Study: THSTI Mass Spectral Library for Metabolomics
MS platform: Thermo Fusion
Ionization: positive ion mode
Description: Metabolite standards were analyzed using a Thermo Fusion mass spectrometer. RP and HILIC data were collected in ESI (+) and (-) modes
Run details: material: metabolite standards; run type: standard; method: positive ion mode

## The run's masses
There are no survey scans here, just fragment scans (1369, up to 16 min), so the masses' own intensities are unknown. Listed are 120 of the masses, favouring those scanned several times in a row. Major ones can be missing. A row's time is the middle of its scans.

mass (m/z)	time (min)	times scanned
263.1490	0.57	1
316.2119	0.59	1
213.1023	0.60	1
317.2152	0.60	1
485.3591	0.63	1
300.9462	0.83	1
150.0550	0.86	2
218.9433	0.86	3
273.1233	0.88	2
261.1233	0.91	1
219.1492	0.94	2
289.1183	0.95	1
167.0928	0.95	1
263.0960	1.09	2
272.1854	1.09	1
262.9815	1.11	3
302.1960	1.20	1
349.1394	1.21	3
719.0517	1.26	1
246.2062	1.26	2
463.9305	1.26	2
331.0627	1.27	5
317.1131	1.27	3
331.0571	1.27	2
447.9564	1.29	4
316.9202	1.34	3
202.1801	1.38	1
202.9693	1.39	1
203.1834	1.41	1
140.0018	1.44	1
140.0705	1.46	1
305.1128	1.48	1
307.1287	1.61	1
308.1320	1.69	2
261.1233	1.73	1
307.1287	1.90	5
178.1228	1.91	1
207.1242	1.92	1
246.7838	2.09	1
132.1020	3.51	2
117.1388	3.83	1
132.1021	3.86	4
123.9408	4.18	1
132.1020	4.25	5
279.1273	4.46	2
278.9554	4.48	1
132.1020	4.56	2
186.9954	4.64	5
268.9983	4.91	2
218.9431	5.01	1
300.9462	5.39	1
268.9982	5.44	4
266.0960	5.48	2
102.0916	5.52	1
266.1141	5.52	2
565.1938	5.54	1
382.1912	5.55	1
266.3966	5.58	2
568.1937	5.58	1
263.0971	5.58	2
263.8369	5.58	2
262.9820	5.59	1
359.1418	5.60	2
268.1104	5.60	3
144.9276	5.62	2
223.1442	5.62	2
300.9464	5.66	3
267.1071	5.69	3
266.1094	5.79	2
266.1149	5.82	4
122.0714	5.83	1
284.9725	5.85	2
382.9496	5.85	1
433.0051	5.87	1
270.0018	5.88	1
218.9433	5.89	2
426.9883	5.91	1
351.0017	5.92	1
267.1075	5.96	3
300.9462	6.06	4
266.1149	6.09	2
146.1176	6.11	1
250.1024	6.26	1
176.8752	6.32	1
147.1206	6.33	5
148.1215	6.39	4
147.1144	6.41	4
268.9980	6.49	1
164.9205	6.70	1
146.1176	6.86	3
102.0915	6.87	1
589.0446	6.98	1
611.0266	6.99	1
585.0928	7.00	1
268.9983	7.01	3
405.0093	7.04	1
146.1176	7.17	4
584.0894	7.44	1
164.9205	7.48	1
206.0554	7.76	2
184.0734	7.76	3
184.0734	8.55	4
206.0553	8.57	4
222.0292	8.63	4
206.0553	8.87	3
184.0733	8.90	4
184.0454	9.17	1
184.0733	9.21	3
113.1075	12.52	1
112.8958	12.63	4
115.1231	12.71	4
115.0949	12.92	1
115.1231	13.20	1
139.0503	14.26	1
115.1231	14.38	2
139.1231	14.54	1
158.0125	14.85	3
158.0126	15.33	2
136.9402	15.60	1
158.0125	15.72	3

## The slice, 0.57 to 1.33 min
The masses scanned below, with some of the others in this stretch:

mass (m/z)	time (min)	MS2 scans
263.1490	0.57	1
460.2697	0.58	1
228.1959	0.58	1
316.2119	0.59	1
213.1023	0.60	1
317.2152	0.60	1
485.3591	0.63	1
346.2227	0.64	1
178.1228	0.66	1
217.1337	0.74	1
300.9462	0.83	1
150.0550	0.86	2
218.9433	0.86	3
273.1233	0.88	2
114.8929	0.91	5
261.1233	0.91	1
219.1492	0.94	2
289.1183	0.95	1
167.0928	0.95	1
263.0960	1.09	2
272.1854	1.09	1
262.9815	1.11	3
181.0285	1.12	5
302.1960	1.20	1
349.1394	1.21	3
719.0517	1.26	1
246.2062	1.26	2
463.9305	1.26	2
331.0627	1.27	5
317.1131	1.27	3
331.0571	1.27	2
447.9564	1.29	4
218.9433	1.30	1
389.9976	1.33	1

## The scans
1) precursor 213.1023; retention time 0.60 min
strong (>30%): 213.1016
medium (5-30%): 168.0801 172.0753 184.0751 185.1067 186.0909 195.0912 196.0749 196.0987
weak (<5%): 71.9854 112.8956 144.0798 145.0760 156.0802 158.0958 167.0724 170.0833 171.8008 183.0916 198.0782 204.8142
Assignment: Mass differences fit H2O to 195.0912, HCN to 186.0909, CO to 185.1067, CH3NO to 168.0801. Small ions: 145.0760 C9H9N2+.

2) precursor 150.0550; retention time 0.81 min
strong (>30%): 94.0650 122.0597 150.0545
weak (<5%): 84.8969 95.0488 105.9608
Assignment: Ion formula C8H8NO2+; adduct and structure open. (p = 1.00).
Assigned peaks:
  94.0650 C6H8N+ (loss of C2O2)
  122.0597 C7H8NO+ (loss of CO)
  150.0545 C8H8NO2+ (precursor)
Chance of each structure for C8H9NO3 [M+H-H2O]+:
  0.16 Pyridoxal, Cc1ncc(CO)c(C=O)c1O
  0.84 something else

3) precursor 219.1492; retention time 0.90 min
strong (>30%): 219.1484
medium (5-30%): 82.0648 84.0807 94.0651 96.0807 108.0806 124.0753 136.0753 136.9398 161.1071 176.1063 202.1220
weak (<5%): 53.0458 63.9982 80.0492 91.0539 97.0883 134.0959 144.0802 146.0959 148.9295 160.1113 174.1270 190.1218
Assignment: C13H19N2O+; most likely C13H18N2O as [M+H]+. No structure assigned. (p = 0.72).
Assigned peaks:
  80.0492 C5H6N+
  82.0648 C5H8N+
  84.0807 C5H10N+
  91.0539 C7H7+
  94.0651 C6H8N+
  96.0807 C6H10N+
  108.0806 C7H10N+
  124.0753 C7H10NO+ (loss of C6H9N)
  134.0959 C9H12N+ (loss of C4H7NO)
  136.0753 C8H10NO+ (loss of C5H9N)
  144.0802 C10H10N+ (loss of C3H9NO)
  146.0959 C10H12N+ (loss of C3H7NO)
  160.1113 C11H14N+ (loss of C2H5NO)
  161.1071 C10H13N2+ (loss of C3H6O)
  174.1270 C12H16N+ (loss of CH3NO)
  176.1063 C11H14NO+ (loss of C2H5N)
  190.1218 C12H16NO+ (loss of CH3N)
  202.1220 C13H16NO+ (loss of NH3)
  219.1484 C13H19N2O+ (precursor)

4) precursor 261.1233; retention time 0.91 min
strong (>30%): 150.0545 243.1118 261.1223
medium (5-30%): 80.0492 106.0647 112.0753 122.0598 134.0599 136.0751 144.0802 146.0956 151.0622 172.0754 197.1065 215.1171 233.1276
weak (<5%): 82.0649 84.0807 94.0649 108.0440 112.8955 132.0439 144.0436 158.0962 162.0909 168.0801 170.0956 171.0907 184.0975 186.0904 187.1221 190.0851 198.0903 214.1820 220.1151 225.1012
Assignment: C14H17N2O3+; most likely C14H16N2O3 as [M+H]+. No structure assigned. (p = 0.73).
Assigned peaks:
  80.0492 C5H6N+
  82.0649 C5H8N+
  84.0807 C5H10N+
  94.0649 C6H8N+
  106.0647 C7H8N+
  108.0440 C6H6NO+
  112.0753 C6H10NO+
  122.0598 C7H8NO+
  132.0439 C8H6NO+
  134.0599 C8H8NO+
  136.0751 C8H10NO+
  144.0436 C9H6NO+
  144.0802 C10H10N+
  146.0956 C10H12N+
  150.0545 C8H8NO2+
  151.0622 C8H9NO2+•
  158.0962 C11H12N+
  162.0909 C10H12NO+ (loss of C4H5NO2)
  170.0956 C12H12N+ (loss of C2H5NO3)
  172.0754 C11H10NO+ (loss of C3H7NO2)
  184.0975 C9H14NO3+ (loss of C5H3N)
  187.1221 C12H15N2+ (loss of C2H2O3)
  197.1065 C13H13N2+ (loss of CH2O2 + H2O)
  215.1171 C13H15N2O+ (loss of CH2O2)
  233.1276 C13H17N2O2+ (loss of CO)
  261.1223 C14H17N2O3+ (precursor)

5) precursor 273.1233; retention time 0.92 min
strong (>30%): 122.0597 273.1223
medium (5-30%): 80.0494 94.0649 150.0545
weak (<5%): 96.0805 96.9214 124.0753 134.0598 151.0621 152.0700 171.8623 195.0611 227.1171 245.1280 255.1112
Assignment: C15H17N2O3+; most likely C15H16N2O3 as [M+H]+. No structure assigned. (p = 0.84).
Assigned peaks:
  80.0494 C5H6N+
  94.0649 C6H8N+
  96.0805 C6H10N+
  122.0597 C7H8NO+
  124.0753 C7H10NO+
  150.0545 C8H8NO2+
  152.0700 C8H10NO2+
  227.1171 C14H15N2O+ (loss of CH2O2)
  245.1280 C14H17N2O2+ (loss of CO)
  273.1223 C15H17N2O3+ (precursor)

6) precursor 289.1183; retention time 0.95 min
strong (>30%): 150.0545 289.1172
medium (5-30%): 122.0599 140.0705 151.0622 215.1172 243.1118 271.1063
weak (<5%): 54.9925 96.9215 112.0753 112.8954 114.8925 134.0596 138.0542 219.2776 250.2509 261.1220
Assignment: C15H17N2O4+; most likely C15H16N2O4 as [M+H]+. No structure assigned. (p = 0.98). Class: Benzene and substituted derivatives.
Assigned peaks:
  112.0753 C6H10NO+
  122.0599 C7H8NO+
  140.0705 C7H10NO2+
  150.0545 C8H8NO2+
  151.0622 C8H9NO2+•
  215.1172 C13H15N2O+ (loss of C2H2O3)
  289.1172 C15H17N2O4+ (precursor)

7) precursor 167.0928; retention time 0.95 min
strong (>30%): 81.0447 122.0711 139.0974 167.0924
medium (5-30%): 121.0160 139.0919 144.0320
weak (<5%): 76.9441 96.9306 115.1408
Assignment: C7H11N4O+; most likely C7H10N4O as [M+H]+. No structure assigned. (p = 0.94).
Assigned peaks:
  81.0447 C4H5N2+ (loss of C3H6N2O)
  122.0711 C6H8N3+ (loss of CH3NO)
  139.0974 C6H11N4+ (loss of CO)
  167.0924 C7H11N4O+ (precursor)
Chance of each structure for C7H10N4O [M+H]+:
  0.36 4-amino-5-formamidomethyl-2-methylpyrimidine, Cc1ncc(CNC=O)c(N)n1
  0.64 something else

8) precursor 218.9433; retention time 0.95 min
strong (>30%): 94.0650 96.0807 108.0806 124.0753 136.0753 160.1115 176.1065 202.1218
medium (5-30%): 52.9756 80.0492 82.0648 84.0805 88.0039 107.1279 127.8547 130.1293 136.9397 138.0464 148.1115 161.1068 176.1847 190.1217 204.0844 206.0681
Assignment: No confident match or formula.

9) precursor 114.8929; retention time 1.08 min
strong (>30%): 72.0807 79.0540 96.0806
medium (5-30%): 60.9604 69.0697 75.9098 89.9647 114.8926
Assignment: Unassigned.

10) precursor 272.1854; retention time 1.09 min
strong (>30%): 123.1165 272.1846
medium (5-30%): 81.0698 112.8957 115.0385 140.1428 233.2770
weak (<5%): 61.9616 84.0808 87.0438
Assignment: [M+H]+ of C14H25NO4; a weak lead is COC(=O)CCC(=O)OC1CC(C)(C)NC(C)(C)C1 or something close to it. (p = 0.50).
Assigned peaks:
  81.0698 C6H9+
  84.0808 C5H10N+
  87.0438 C4H7O2+
  115.0385 C5H7O3+
  123.1165 C9H15+
  140.1428 C9H18N+
  272.1846 C14H26NO4+ (precursor)
Chance of each structure for C14H25NO4 [M+H]+:
  0.38 COC(=O)CCC(=O)OC1CC(C)(C)NC(C)(C)C1
  0.37 CC1(C)CC(OC(=O)CCCC(=O)O)CC(C)(C)N1
  0.25 something else

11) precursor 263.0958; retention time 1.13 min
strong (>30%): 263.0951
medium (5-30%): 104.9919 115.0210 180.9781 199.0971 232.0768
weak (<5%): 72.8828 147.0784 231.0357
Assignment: Ion formula C12H15N4OS+; adduct and structure open.

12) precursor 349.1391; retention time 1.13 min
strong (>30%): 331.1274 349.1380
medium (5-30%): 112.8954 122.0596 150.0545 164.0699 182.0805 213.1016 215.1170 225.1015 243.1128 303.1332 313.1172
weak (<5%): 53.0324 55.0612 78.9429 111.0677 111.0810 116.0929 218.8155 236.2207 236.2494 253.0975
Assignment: Best ion formula, uncertain: C17H21N2O6+. (p = 0.81).
Assigned peaks:
  111.0810 C7H11O+
  122.0596 C7H8NO+
  150.0545 C8H8NO2+
  164.0699 C9H10NO2+
  182.0805 C9H12NO3+
  213.1016 C13H13N2O+
  215.1170 C13H15N2O+
  225.1015 C14H13N2O+
  243.1128 C14H15N2O2+
  253.0975 C15H13N2O2+
  303.1332 C16H19N2O4+ (loss of CH2O2)
  349.1380 C17H21N2O6+ (precursor)

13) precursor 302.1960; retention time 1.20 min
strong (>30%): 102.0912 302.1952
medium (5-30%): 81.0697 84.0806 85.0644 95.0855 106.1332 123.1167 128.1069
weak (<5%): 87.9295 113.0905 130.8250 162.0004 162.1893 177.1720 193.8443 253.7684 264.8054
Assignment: Tentatively CC1(C)CC(OC(=O)CCC(=O)O)CC(C)(C)N1CCO (C15H27NO5, [M+H]+). (p = 0.62).
Assigned peaks:
  81.0697 C6H9+
  84.0806 C5H10N+
  85.0644 C5H9O+
  95.0855 C7H11+
  102.0912 C5H12NO+
  123.1167 C9H15+
  128.1069 C7H14NO+
  302.1952 C15H28NO5+ (precursor)
Chance of each structure for C15H27NO5 [M+H]+:
  0.62 CC1(C)CC(OC(=O)CCC(=O)O)CC(C)(C)N1CCO
  0.05 CC1(C)CC(O)CC(C)(C)N1CCOC(=O)CCC(=O)O
  0.04 CCON1C(C)(C)CC(OC(=O)CCC(=O)O)CC1(C)C
  0.03 CC(O)N1C(C)(C)CC(OC(=O)CCC(=O)O)CC1(C)C
  0.26 something else

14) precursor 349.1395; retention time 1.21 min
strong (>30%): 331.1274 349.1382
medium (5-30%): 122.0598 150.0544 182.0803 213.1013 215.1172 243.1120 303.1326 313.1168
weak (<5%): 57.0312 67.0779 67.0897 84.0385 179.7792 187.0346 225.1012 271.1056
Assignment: C17H21N2O6+; most likely C17H20N2O6 as [M+H]+. No structure assigned.

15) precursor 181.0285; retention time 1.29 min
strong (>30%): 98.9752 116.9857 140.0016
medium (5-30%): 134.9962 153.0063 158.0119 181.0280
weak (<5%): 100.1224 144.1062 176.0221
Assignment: Probably not a sample metabolite as such: calcium adduct ion, CaC6H9N2O2+. (p = 0.89)

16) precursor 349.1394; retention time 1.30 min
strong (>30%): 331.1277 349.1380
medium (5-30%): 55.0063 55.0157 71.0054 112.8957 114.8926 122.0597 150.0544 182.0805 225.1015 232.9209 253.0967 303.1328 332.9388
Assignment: C17H21N2O6+; most likely C17H20N2O6 as [M+H]+. No structure assigned.

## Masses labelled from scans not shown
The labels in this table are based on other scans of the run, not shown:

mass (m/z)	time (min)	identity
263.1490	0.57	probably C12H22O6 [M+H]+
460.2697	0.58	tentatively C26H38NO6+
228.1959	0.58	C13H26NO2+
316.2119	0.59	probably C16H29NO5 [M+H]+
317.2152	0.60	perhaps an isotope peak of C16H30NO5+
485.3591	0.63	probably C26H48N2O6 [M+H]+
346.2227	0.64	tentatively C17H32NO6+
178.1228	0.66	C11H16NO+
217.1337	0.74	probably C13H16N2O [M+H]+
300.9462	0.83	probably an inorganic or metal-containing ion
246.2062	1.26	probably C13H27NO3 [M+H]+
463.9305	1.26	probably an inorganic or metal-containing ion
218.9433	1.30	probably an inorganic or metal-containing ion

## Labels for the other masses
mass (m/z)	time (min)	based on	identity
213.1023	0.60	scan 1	unassigned
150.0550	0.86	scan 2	C8H8NO2+
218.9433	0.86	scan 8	unassigned
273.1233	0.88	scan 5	probably C15H16N2O3 [M+H]+
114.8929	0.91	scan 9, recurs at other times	unassigned (perhaps background, or a peak's tail)
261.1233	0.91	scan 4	probably C14H16N2O3 [M+H]+
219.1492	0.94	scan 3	probably C13H18N2O [M+H]+
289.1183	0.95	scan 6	probably C15H16N2O4 [M+H]+
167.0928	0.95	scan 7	probably C7H10N4O [M+H]+
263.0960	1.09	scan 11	probably C12H15N4OS+
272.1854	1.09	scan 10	tentatively COC(=O)CCC(=O)OC1CC(C)(C)NC(C)(C)C1 or an isomer, C14H25NO4 [M+H]+, usually a lab contaminant
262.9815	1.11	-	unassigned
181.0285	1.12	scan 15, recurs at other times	probably a calcium adduct ion (perhaps background, or a peak's tail)
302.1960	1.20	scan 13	tentatively CC1(C)CC(OC(=O)CCC(=O)O)CC(C)(C)N1CCO, C15H27NO5 [M+H]+, usually a lab contaminant
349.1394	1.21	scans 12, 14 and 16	probably C17H20N2O6 [M+H]+
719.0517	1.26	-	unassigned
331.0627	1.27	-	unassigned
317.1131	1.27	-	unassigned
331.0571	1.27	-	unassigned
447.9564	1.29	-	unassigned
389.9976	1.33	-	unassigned